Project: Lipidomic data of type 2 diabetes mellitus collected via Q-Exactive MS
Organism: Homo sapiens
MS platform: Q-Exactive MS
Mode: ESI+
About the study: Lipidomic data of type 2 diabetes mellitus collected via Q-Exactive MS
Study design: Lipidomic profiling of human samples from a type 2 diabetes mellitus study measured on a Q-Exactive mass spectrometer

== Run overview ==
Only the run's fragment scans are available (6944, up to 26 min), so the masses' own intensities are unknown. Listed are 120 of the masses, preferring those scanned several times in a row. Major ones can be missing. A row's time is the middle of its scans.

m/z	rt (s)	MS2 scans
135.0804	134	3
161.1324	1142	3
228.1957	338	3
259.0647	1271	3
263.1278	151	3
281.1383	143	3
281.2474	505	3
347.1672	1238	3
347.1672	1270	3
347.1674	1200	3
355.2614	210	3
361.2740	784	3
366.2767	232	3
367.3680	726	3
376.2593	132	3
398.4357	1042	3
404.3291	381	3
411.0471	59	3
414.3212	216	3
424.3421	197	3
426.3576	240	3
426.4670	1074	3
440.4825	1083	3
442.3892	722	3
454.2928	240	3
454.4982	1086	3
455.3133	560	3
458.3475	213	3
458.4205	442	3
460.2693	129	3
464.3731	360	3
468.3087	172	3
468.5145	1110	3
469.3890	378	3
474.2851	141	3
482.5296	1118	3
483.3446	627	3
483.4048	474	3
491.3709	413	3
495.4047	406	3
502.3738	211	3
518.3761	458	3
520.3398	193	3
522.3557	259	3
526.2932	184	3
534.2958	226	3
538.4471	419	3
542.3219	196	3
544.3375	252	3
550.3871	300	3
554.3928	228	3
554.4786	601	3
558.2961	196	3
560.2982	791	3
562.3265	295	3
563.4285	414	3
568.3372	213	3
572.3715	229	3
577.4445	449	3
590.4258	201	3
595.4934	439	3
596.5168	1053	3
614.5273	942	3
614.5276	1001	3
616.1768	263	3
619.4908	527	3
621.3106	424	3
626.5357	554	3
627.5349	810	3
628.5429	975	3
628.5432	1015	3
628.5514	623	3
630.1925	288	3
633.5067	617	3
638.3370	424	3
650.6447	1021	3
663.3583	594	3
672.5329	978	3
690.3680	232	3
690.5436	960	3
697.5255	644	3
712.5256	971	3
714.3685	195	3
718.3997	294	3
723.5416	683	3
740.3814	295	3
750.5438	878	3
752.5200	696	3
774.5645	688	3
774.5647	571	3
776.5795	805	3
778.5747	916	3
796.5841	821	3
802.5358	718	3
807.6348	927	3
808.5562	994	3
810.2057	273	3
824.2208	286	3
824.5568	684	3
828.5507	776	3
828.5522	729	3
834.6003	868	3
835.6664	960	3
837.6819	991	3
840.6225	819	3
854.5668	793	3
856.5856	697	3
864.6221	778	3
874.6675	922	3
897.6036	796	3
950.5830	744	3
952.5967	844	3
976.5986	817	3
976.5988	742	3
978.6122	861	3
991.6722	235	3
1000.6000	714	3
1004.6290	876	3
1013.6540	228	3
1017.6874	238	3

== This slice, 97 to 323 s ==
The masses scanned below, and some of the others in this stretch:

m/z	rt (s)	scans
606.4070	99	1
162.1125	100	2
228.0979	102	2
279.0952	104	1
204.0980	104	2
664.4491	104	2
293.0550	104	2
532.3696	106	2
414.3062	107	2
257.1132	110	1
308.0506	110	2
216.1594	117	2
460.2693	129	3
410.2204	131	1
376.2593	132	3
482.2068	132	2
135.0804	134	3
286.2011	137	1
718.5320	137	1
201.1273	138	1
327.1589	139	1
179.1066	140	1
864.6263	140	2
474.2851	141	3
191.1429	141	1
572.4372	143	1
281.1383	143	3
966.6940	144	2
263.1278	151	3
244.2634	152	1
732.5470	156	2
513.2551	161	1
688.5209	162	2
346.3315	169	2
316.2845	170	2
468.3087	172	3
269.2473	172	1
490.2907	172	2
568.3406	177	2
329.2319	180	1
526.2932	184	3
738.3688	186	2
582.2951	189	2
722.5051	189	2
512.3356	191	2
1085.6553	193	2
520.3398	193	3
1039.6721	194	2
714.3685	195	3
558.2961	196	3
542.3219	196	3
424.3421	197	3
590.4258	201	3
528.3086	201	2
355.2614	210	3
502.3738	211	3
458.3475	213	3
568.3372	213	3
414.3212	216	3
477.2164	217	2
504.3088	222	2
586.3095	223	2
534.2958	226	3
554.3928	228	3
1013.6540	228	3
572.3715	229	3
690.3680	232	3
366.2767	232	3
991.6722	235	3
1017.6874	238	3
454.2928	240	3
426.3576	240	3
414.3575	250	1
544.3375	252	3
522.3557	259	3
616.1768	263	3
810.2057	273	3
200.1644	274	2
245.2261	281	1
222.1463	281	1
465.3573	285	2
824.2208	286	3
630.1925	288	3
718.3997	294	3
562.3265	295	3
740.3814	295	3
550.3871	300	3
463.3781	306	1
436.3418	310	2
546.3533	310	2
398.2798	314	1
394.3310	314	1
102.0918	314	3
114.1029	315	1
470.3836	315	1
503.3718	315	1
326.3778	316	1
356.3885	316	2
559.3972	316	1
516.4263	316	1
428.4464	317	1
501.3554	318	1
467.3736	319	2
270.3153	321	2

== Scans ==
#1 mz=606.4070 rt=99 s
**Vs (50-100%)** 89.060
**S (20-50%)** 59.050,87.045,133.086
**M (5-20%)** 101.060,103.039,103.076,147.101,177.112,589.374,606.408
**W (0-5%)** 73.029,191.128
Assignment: Likely formula C27H56O13 ([M+NH4]+, ion C27H60NO13+). Likely class: Organooxygen compounds.
Peaks: m/z 59.050 C3H7O+; m/z 87.045 C4H7O2+; m/z 89.060 C4H9O2+; m/z 101.060 C5H9O2+; m/z 103.039 C4H7O3+; m/z 103.076 C5H11O2+; m/z 133.086 C6H13O3+; m/z 147.101 C7H15O3+; m/z 177.112 C8H17O4+; m/z 606.408 C27H60NO13+ (precursor)

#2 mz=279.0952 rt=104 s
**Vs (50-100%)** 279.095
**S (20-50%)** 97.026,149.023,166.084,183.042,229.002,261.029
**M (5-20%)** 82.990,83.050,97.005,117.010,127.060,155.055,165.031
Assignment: Small ions: 83.050 C5H7O+. No confident formula. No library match.

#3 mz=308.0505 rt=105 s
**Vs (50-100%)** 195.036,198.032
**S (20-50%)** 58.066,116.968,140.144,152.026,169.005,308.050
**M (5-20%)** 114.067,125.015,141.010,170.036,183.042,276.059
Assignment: Small ions: 114.067 C4H8N3O+. No confident formula. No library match.

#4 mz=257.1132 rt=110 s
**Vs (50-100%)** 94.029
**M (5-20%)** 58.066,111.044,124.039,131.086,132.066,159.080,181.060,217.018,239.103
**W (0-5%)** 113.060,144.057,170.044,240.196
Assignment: Likely formula C11H16N2O5 ([M+H]+, ion C11H17N2O5+).
Peaks: m/z 58.066 C3H8N+; m/z 94.029 C5H4NO+; m/z 111.044 C6H7O2+; m/z 113.060 C6H9O2+; m/z 124.039 C6H6NO2+; m/z 131.086 C10H11+; m/z 132.066 C5H10NO3+; m/z 170.044 C7H8NO4+ (C4H9NO lost); m/z 239.103 C11H15N2O4+ (H2O lost)

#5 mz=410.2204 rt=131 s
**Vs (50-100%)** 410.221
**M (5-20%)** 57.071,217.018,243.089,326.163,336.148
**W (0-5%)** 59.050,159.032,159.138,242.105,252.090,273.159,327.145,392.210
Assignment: Small ions: 159.138 C9H19O2+. No confident formula. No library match.

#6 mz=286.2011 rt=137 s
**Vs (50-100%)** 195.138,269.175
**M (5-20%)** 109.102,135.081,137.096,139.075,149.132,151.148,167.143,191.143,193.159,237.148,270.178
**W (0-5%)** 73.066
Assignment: Likely formula C15H24O4 ([M+NH4]+, ion C15H28NO4+).
Peaks: m/z 73.066 C4H9O+; m/z 109.102 C8H13+; m/z 135.081 C9H11O+; m/z 137.096 C9H13O+; m/z 139.075 C8H11O2+; m/z 149.132 C11H17+; m/z 151.148 C11H19+; m/z 167.143 C11H19O+; m/z 191.143 C13H19O+; m/z 193.159 C13H21O+ (C2H7NO3 lost); m/z 195.138 C12H19O2+ (C3H9NO2 lost); m/z 237.148 C14H21O3+

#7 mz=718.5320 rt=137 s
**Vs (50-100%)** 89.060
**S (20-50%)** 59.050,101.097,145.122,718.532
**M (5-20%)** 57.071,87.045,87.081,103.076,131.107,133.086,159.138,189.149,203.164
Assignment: Likely formula C35H72O13 ([M+NH4]+, ion C35H76NO13+).
Peaks: m/z 57.071 C4H9+; m/z 59.050 C3H7O+; m/z 87.045 C4H7O2+; m/z 87.081 C5H11O+; m/z 89.060 C4H9O2+; m/z 101.097 C6H13O+; m/z 103.076 C5H11O2+; m/z 131.107 C7H15O2+; m/z 133.086 C6H13O3+; m/z 145.122 C8H17O2+; m/z 159.138 C9H19O2+; m/z 189.149 C10H21O3+; m/z 203.164 C11H23O3+; m/z 718.532 C35H76NO13+ (precursor)

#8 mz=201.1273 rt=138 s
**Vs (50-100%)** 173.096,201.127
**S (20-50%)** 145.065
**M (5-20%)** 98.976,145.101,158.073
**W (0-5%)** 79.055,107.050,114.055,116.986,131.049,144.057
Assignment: Ion formula C14H17O+; adduct and structure open.
Peaks: m/z 79.055 C6H7+; m/z 107.050 C7H7O+ (C7H10 lost); m/z 131.049 C9H7O+ (C5H10 lost); m/z 145.065 C10H9O+ (C4H8 lost); m/z 145.101 C11H13+ (C3H4O lost); m/z 173.096 C12H13O+ (C2H4 lost); m/z 201.127 C14H17O+ (precursor)
Ranked candidates for C14H18O2 [M+H-H2O]+: 3-(4-ethoxyphenyl)cyclohex-2-en-1-ol, CCOc1ccc(C2=CC(O)CCC2)cc1: 6%; cyclopenten-1-yl-(4-ethoxyphenyl)methanol, CCOc1ccc(C(O)C2=CCCC2)cc1: 5%; 6-(4-ethoxyphenyl)bicyclo[3.1.0]hexan-6-ol, CCOc1ccc(C2(O)C3CCCC32)cc1: 3%; 1-(4-ethoxyphenyl)cyclohex-2-en-1-ol, CCOc1ccc(C2(O)C=CCCC2)cc1: 3%; not listed: 83%

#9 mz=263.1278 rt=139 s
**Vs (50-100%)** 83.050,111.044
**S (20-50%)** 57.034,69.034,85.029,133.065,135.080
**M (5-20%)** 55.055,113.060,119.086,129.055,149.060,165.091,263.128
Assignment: Ion formula C15H19O4+; adduct and structure open.
Peaks: m/z 55.055 C4H7+; m/z 57.034 C3H5O+; m/z 69.034 C4H5O+; m/z 83.050 C5H7O+; m/z 85.029 C4H5O2+; m/z 111.044 C6H7O2+; m/z 113.060 C6H9O2+; m/z 119.086 C9H11+; m/z 129.055 C6H9O3+; m/z 133.065 C9H9O+; m/z 135.080 C9H11O+; m/z 149.060 C9H9O2+; m/z 165.091 C10H13O2+ (C5H6O2 lost); m/z 263.128 C15H19O4+ (precursor)

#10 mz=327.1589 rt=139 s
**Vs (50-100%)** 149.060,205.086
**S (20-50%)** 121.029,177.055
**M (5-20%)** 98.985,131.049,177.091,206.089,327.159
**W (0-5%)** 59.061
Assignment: Ion formula C20H23O4+; adduct and structure open.
Peaks: m/z 121.029 C7H5O2+; m/z 131.049 C9H7O+; m/z 149.060 C9H9O2+; m/z 177.055 C10H9O3+; m/z 177.091 C11H13O2+; m/z 205.086 C12H13O3+; m/z 327.159 C20H23O4+ (precursor)

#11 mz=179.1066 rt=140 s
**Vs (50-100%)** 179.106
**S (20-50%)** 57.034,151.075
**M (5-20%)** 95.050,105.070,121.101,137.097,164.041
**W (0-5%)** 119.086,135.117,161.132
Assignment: Likely formula C11H14O2 ([M+H]+, ion C11H15O2+).
Peaks: m/z 57.034 C3H5O+; m/z 95.050 C6H7O+ (C5H8O lost); m/z 105.070 C8H9+ (C3H6O2 lost); m/z 119.086 C9H11+ (C2H4O2 lost); m/z 121.101 C9H13+ (C2H2O2 lost); m/z 135.117 C10H15+ (CO2 lost); m/z 137.097 C9H13O+ (C2H2O lost); m/z 151.075 C9H11O2+ (C2H4 lost); m/z 179.106 C11H15O2+ (precursor)
Ranked candidates for C11H14O2 [M+H]+: 1-(4-ethoxyphenyl)propan-1-one, CCOc1ccc(C(=O)CC)cc1: 6%; 5-phenylvaleric acid, O=C(O)CCCCc1ccccc1: 4%; not listed: 90%

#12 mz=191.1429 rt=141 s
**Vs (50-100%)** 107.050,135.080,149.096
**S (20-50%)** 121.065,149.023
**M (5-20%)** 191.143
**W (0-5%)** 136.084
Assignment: Ion formula C13H19O+; adduct and structure open.
Peaks: m/z 107.050 C7H7O+ (C6H12 lost); m/z 121.065 C8H9O+ (C5H10 lost); m/z 135.080 C9H11O+ (C4H8 lost); m/z 149.096 C10H13O+ (C3H6 lost); m/z 191.143 C13H19O+ (precursor)

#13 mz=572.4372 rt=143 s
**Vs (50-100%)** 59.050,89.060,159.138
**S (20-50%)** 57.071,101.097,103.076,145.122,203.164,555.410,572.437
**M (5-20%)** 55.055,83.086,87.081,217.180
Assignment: Likely formula C28H58O10 ([M+NH4]+, ion C28H62NO10+).
Peaks: m/z 55.055 C4H7+; m/z 57.071 C4H9+; m/z 59.050 C3H7O+; m/z 83.086 C6H11+; m/z 87.081 C5H11O+; m/z 89.060 C4H9O2+; m/z 101.097 C6H13O+; m/z 103.076 C5H11O2+; m/z 145.122 C8H17O2+; m/z 159.138 C9H19O2+; m/z 203.164 C11H23O3+; m/z 217.180 C12H25O3+; m/z 572.437 C28H62NO10+ (precursor)

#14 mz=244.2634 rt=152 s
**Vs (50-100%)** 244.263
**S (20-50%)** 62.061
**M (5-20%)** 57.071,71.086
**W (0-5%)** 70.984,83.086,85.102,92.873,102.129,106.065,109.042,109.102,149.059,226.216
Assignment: Likely formula C15H33NO ([M+H]+, ion C15H34NO+).
Peaks: m/z 57.071 C4H9+; m/z 62.061 C2H8NO+; m/z 71.086 C5H11+; m/z 83.086 C6H11+; m/z 85.102 C6H13+; m/z 102.129 C6H16N+; m/z 109.102 C8H13+; m/z 244.263 C15H34NO+ (precursor)
Ranked candidates for C15H33NO [M+H]+: 2-(tridecan-2-ylamino)ethanol, CCCCCCCCCCCC(C)NCCO: 15%; not listed: 85%

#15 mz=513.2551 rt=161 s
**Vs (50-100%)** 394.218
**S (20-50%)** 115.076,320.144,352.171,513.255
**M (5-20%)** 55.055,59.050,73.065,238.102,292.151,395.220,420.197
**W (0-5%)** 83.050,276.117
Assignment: Likely formula C32H33FN2O3 ([M+H]+, ion C32H34FN2O3+).
Peaks: m/z 55.055 C4H7+; m/z 59.050 C3H7O+; m/z 73.065 C4H9O+; m/z 115.076 C6H11O2+; m/z 292.151 C20H19FN+; m/z 320.144 C24H18N+; m/z 394.218 C28H28NO+; m/z 513.255 C32H34FN2O3+ (precursor)
Ranked candidates for C32H33FN2O3 [M+H]+: COC(=O)CCCCn1c(-c2ccc(F)cc2)c(-c2ccccc2)c(C(=O)Nc2ccccc2)c1C(C)C (in silico): 22%; not listed: 78%

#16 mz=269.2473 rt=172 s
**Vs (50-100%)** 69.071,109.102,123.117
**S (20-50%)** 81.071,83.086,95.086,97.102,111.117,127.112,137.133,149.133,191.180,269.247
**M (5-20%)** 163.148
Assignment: Likely formula C17H32O2 ([M+H]+, ion C17H33O2+).
Peaks: m/z 69.071 C5H9+; m/z 81.071 C6H9+; m/z 83.086 C6H11+; m/z 95.086 C7H11+; m/z 97.102 C7H13+; m/z 109.102 C8H13+; m/z 111.117 C8H15+; m/z 123.117 C9H15+; m/z 127.112 C8H15O+; m/z 137.133 C10H17+; m/z 191.180 C14H23+; m/z 269.247 C17H33O2+ (precursor)
Ranked candidates for C17H32O2 [M+H]+: CC(O)CC1C(C)(O)CCC2C(C)(C)CCCC21C: 16%; not listed: 84%

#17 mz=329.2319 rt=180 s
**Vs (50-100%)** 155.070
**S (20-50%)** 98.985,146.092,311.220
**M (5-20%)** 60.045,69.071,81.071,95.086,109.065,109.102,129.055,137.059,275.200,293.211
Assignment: Ion formula C18H33O5+; adduct and structure open.
Peaks: m/z 69.071 C5H9+; m/z 81.071 C6H9+; m/z 95.086 C7H11+; m/z 109.065 C7H9O+; m/z 109.102 C8H13+; m/z 129.055 C6H9O3+; m/z 137.059 C8H9O2+; m/z 155.070 C8H11O3+; m/z 293.211 C18H29O3+ (2 H2O lost)

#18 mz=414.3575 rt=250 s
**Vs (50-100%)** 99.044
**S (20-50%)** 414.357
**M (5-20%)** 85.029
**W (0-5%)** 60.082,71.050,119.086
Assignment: Ion formula C24H48NO4+; adduct and structure open.
Peaks: m/z 60.082 C3H10N+; m/z 85.029 C4H5O2+; m/z 99.044 C5H7O2+; m/z 414.357 C24H48NO4+ (precursor)

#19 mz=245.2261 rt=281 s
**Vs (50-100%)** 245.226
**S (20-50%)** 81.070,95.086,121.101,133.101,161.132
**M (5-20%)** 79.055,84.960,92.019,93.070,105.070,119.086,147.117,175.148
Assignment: Ion formula C18H29+; adduct and structure open.
Peaks: m/z 79.055 C6H7+; m/z 81.070 C6H9+; m/z 93.070 C7H9+; m/z 95.086 C7H11+; m/z 105.070 C8H9+; m/z 119.086 C9H11+; m/z 121.101 C9H13+; m/z 133.101 C10H13+; m/z 147.117 C11H15+ (C7H14 lost); m/z 161.132 C12H17+ (C6H12 lost); m/z 175.148 C13H19+ (C5H10 lost); m/z 245.226 C18H29+ (precursor)
Ranked candidates for C18H30O [M+H-H2O]+: octadeca-7,9,12,15-tetraen-6-ol, CCC=CCC=CCC=CC=CC(O)CCCCC: 44%; octadeca-3,6,10,12-tetraen-9-ol, CCC=CCC=CCC(O)C=CC=CCCCCC: 6%; octadeca-4,6,9,12-tetraen-3-ol, CCCCCC=CCC=CCC=CC=CC(O)CC: 4%; not listed: 46%

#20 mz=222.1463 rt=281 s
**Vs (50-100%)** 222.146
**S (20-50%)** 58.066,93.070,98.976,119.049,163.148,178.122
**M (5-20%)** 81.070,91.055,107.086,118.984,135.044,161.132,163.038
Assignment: Ion formula C11H21NNaO2+; adduct and structure open. Another ion of the same compound would help confirm this.

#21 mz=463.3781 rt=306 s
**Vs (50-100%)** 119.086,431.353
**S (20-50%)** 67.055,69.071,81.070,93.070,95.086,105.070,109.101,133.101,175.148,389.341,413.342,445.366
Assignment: Ion formula C29H51O4+; adduct and structure open.
Peaks: m/z 67.055 C5H7+; m/z 69.071 C5H9+; m/z 81.070 C6H9+; m/z 93.070 C7H9+; m/z 95.086 C7H11+; m/z 105.070 C8H9+; m/z 109.101 C8H13+; m/z 119.086 C9H11+; m/z 133.101 C10H13+; m/z 175.148 C13H19+; m/z 413.342 C28H45O2+; m/z 431.353 C28H47O3+ (CH4O lost)

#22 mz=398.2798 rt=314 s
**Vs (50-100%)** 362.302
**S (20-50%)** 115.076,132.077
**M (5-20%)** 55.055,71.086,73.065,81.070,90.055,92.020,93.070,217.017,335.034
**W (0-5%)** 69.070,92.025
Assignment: Small ions: 115.076 C6H11O2+, 93.070 C7H9+, 90.055 C3H8NO2+, 81.070 C6H9+, 73.065 C4H9O+, 71.086 C5H11+. No confident formula. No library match.

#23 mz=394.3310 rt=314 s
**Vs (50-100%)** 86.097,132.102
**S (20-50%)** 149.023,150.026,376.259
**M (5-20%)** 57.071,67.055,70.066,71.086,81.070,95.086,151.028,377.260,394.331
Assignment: A weak lead: FA 18:2 amide of leucine, C24H43NO3, [M+H]+.
Peaks: m/z 57.071 C4H9+; m/z 67.055 C5H7+; m/z 70.066 C4H8N+; m/z 71.086 C5H11+; m/z 81.070 C6H9+; m/z 86.097 C5H12N+; m/z 95.086 C7H11+; m/z 132.102 C6H14NO2+; m/z 394.331 C24H44NO3+ (precursor)

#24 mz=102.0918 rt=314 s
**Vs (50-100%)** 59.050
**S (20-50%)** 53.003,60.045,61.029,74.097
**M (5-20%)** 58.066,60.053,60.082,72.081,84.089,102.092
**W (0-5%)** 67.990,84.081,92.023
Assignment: Ion formula probably C5H12NO+.
Peaks: m/z 58.066 C3H8N+ (C2H4O lost); m/z 59.050 C3H7O+ (C2H5N lost); m/z 60.045 C2H6NO+ (C3H6 lost); m/z 60.082 C3H10N+ (C2H2O lost); m/z 72.081 C4H10N+ (CH2O lost); m/z 74.097 C4H12N+ (CO lost); m/z 84.081 C5H10N+ (H2O lost); m/z 102.092 C5H12NO+ (precursor)

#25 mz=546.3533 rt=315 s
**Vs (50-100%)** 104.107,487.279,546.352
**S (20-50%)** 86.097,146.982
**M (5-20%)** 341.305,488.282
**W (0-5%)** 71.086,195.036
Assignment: Likely formula C26H54NO7P ([M+Na]+, ion C26H54NNaO7P+).
Peaks: m/z 86.097 C5H12N+; m/z 104.107 C5H14NO+; m/z 146.982 C2H5NaO4P+; m/z 546.352 C26H54NNaO7P+ (precursor)

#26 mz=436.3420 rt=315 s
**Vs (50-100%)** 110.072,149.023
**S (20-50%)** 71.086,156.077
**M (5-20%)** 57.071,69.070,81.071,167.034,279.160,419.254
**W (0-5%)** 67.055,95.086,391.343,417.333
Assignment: Likely formula C26H42O4 ([M+NH4]+, ion C26H46NO4+). A better scan would help confirm this.
Peaks: m/z 57.071 C4H9+; m/z 69.070 C5H9+; m/z 71.086 C5H11+; m/z 81.071 C6H9+; m/z 149.023 C8H5O3+; m/z 167.034 C8H7O4+; m/z 279.160 C16H23O4+
Ranked candidates for C26H42O4 [M+NH4]+: Dinonyl phthalate, CCCCCCCCCOC(=O)c1ccccc1C(=O)OCCCCCCCCC: 10%; Octyl decyl phthalate, CCCCCCCCCCOC(=O)c1ccccc1C(=O)OCCCCCCCC: 5%; 1-O-heptyl 2-O-undecyl benzene-1,2-dicarboxylate, CCCCCCCCCCCOC(=O)c1ccccc1C(=O)OCCCCCCC: 3%; bis(2-ethylheptyl) benzene-1,2-dicarboxylate, CCCCCC(CC)COC(=O)c1ccccc1C(=O)OCC(CC)CCCCC: 3%; not listed: 79%

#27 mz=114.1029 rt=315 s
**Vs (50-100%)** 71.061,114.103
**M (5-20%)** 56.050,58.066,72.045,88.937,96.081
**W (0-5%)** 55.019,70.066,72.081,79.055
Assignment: Likely formula C5H11N3 ([M+H]+, ion C5H12N3+).
Peaks: m/z 56.050 C3H6N+ (C2H6N2 lost); m/z 58.066 C3H8N+ (C2H4N2 lost); m/z 70.066 C4H8N+ (CH4N2 lost); m/z 71.061 C3H7N2+ (C2H5N lost); m/z 114.103 C5H12N3+ (precursor)

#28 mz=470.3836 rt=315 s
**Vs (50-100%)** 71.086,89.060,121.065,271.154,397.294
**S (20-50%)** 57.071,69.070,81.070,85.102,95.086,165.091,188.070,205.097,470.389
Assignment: Likely formula C27H48O5 ([M+NH4]+, ion C27H52NO5+). A better scan would help confirm this.
Peaks: m/z 57.071 C4H9+; m/z 69.070 C5H9+; m/z 71.086 C5H11+; m/z 81.070 C6H9+; m/z 85.102 C6H13+; m/z 95.086 C7H11+; m/z 121.065 C8H9O+; m/z 165.091 C10H13O2+; m/z 470.389 C27H52NO5+ (precursor)

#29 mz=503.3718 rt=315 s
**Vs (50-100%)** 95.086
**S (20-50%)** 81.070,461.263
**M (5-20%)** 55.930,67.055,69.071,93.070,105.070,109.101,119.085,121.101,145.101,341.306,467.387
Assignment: Small ions: 121.101 C9H13+, 119.085 C9H11+, 109.101 C8H13+, 105.070 C8H9+, 95.086 C7H11+, 93.070 C7H9+, 81.070 C6H9+, 69.071 C5H9+, 67.055 C5H7+. No confident formula. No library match.

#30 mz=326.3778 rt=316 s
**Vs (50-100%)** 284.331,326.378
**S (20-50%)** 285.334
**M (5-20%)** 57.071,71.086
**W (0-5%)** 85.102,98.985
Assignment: Ion formula C22H48N+; adduct and structure open.

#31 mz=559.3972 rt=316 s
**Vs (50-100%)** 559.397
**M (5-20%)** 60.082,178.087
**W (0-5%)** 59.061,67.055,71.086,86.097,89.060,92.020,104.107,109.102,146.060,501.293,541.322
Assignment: Small ions: 109.102 C8H13+, 104.107 C5H14NO+, 89.060 C4H9O2+, 86.097 C5H12N+, 71.086 C5H11+, 67.055 C5H7+. Often a marker: 104.107 (choline), 89.060 (polyethylene glycol unit); isomers are possible. No confident formula. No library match.

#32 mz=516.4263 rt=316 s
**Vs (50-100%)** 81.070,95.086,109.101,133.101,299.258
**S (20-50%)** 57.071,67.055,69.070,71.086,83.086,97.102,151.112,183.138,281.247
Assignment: Likely formula C29H54O6 ([M+NH4]+, ion C29H58NO6+).
Peaks: m/z 57.071 C4H9+; m/z 67.055 C5H7+; m/z 69.070 C5H9+; m/z 71.086 C5H11+; m/z 81.070 C6H9+; m/z 83.086 C6H11+; m/z 95.086 C7H11+; m/z 97.102 C7H13+; m/z 109.101 C8H13+; m/z 133.101 C10H13+; m/z 151.112 C10H15O+; m/z 183.138 C11H19O2+; m/z 299.258 C18H35O3+

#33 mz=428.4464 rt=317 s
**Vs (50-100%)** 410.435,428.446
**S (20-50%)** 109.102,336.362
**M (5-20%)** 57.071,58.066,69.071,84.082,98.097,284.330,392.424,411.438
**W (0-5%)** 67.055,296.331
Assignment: Likely formula C27H57NO2 ([M+H]+, ion C27H58NO2+).

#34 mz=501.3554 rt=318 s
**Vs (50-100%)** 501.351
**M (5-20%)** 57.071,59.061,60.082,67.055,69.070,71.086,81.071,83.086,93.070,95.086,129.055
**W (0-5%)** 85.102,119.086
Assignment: Small ions: 129.055 C6H9O3+, 119.086 C9H11+, 95.086 C7H11+, 93.070 C7H9+, 85.102 C6H13+, 81.071 C6H9+, 71.086 C5H11+, 69.070 C5H9+, 67.055 C5H7+, 60.082 C3H10N+. No confident formula. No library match.

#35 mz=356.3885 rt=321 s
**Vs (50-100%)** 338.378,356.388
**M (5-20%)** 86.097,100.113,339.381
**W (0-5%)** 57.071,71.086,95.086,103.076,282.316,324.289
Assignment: Likely formula C23H49NO ([M+H]+, ion C23H50NO+).

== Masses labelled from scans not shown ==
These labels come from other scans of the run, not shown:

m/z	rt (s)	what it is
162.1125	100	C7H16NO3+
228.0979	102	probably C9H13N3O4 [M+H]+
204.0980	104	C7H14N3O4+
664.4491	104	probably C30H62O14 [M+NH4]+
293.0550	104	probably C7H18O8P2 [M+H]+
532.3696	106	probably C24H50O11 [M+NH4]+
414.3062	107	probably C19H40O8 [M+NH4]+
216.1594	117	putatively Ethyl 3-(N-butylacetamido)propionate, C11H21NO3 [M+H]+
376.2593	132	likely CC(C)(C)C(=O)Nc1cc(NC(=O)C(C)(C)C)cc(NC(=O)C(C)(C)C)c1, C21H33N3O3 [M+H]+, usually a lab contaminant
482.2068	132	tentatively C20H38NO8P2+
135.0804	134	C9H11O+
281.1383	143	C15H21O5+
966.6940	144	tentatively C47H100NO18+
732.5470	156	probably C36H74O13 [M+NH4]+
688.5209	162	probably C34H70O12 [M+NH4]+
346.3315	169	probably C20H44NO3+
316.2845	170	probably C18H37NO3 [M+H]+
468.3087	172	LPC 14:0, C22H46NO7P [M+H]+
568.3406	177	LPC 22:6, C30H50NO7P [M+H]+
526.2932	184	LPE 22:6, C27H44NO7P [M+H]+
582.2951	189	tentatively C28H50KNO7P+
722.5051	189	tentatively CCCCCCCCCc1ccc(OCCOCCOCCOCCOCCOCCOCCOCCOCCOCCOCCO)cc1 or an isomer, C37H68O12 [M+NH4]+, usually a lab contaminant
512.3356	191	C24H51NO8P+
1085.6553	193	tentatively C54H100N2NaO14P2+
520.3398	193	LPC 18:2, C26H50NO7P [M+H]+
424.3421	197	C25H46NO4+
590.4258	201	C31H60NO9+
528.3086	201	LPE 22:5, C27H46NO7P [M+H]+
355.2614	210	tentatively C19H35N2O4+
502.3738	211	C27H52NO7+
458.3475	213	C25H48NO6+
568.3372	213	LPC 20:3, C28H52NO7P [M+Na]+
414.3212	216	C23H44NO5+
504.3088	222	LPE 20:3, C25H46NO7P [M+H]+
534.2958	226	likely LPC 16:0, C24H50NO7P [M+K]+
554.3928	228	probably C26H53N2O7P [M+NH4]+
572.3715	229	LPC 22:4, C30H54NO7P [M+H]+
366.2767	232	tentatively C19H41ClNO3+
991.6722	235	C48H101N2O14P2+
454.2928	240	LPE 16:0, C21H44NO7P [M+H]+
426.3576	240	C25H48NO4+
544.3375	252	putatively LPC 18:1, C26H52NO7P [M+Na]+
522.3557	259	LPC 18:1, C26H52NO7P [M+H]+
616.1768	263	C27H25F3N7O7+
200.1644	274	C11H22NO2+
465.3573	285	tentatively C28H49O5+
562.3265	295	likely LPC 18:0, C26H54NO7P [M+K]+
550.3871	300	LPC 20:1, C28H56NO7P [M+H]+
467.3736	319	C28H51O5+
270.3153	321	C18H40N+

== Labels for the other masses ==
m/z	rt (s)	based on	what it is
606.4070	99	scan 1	probably C27H56O13 [M+NH4]+
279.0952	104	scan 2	not assigned
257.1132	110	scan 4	probably C11H16N2O5 [M+H]+
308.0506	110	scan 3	not assigned
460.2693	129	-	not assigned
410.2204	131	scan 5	not assigned
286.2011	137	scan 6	probably C15H24O4 [M+NH4]+
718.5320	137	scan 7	probably C35H72O13 [M+NH4]+, in a PEG-type series, so probably a contaminant
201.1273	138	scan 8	C14H17O+
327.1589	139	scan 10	C20H23O4+
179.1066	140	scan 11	probably C11H14O2 [M+H]+
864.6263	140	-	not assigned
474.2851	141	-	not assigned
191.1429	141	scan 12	C13H19O+
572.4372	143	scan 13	probably C28H58O10 [M+NH4]+
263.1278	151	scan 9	C15H19O4+
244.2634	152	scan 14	probably C15H33NO [M+H]+
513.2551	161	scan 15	probably C32H33FN2O3 [M+H]+
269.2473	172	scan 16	probably C17H32O2 [M+H]+
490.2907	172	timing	probably [M+Na]+ of the molecule that gives 468.3087 (LPC 14:0)
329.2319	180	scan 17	C18H33O5+
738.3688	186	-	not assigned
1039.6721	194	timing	probably [2M+H]+ of the molecule that gives 520.3398 (LPC 18:2)
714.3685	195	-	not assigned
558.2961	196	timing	probably [M+K]+ of the molecule that gives 520.3398 (LPC 18:2)
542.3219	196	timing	probably [M+Na]+ of the molecule that gives 520.3398 (LPC 18:2)
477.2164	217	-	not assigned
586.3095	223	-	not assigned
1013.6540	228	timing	probably [2M+Na]+ of the molecule that gives 534.2958 (likely LPC 16:0)
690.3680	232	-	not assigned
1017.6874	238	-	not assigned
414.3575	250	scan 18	C24H48NO4+
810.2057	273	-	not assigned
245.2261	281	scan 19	C18H29+
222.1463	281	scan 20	probably C11H21NNaO2+
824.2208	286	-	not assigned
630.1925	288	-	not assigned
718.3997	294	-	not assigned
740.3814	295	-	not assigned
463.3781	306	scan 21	C29H51O4+
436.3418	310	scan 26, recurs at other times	probably C26H42O4 [M+NH4]+ (perhaps background, or a peak's tail)
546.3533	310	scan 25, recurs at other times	probably C26H54NO7P [M+Na]+ (perhaps background, or a peak's tail)
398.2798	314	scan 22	not assigned
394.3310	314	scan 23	tentatively FA 18:2 amide of leucine, C24H43NO3 [M+H]+
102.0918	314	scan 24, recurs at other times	tentatively C5H12NO+ (perhaps background, or a peak's tail)
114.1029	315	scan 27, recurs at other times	probably C5H11N3 [M+H]+ (perhaps background, or a peak's tail)
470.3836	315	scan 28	probably C27H48O5 [M+NH4]+
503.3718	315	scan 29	not assigned
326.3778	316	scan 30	probably C22H48N+
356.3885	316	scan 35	probably C23H49NO [M+H]+
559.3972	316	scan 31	not assigned
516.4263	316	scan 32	probably C29H54O6 [M+NH4]+
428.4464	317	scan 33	probably C27H57NO2 [M+H]+
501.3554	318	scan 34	not assigned

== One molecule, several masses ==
- At 172 s, 2 masses probably come from one molecule, LPC 14:0 (C22H46NO7P): 468.3087 [M+H]+ and 490.2907 [M+Na]+.
- At 193 s, 4 masses probably come from one molecule, LPC 18:2 (C26H50NO7P): 520.3398 [M+H]+, 542.3219 [M+Na]+, 558.2961 [M+K]+ and 1039.6721 [2M+H]+.
- At 226 s, 2 masses probably come from one molecule, likely LPC 16:0 (C24H50NO7P): 534.2958 [M+K]+ and 1013.6540 [2M+Na]+.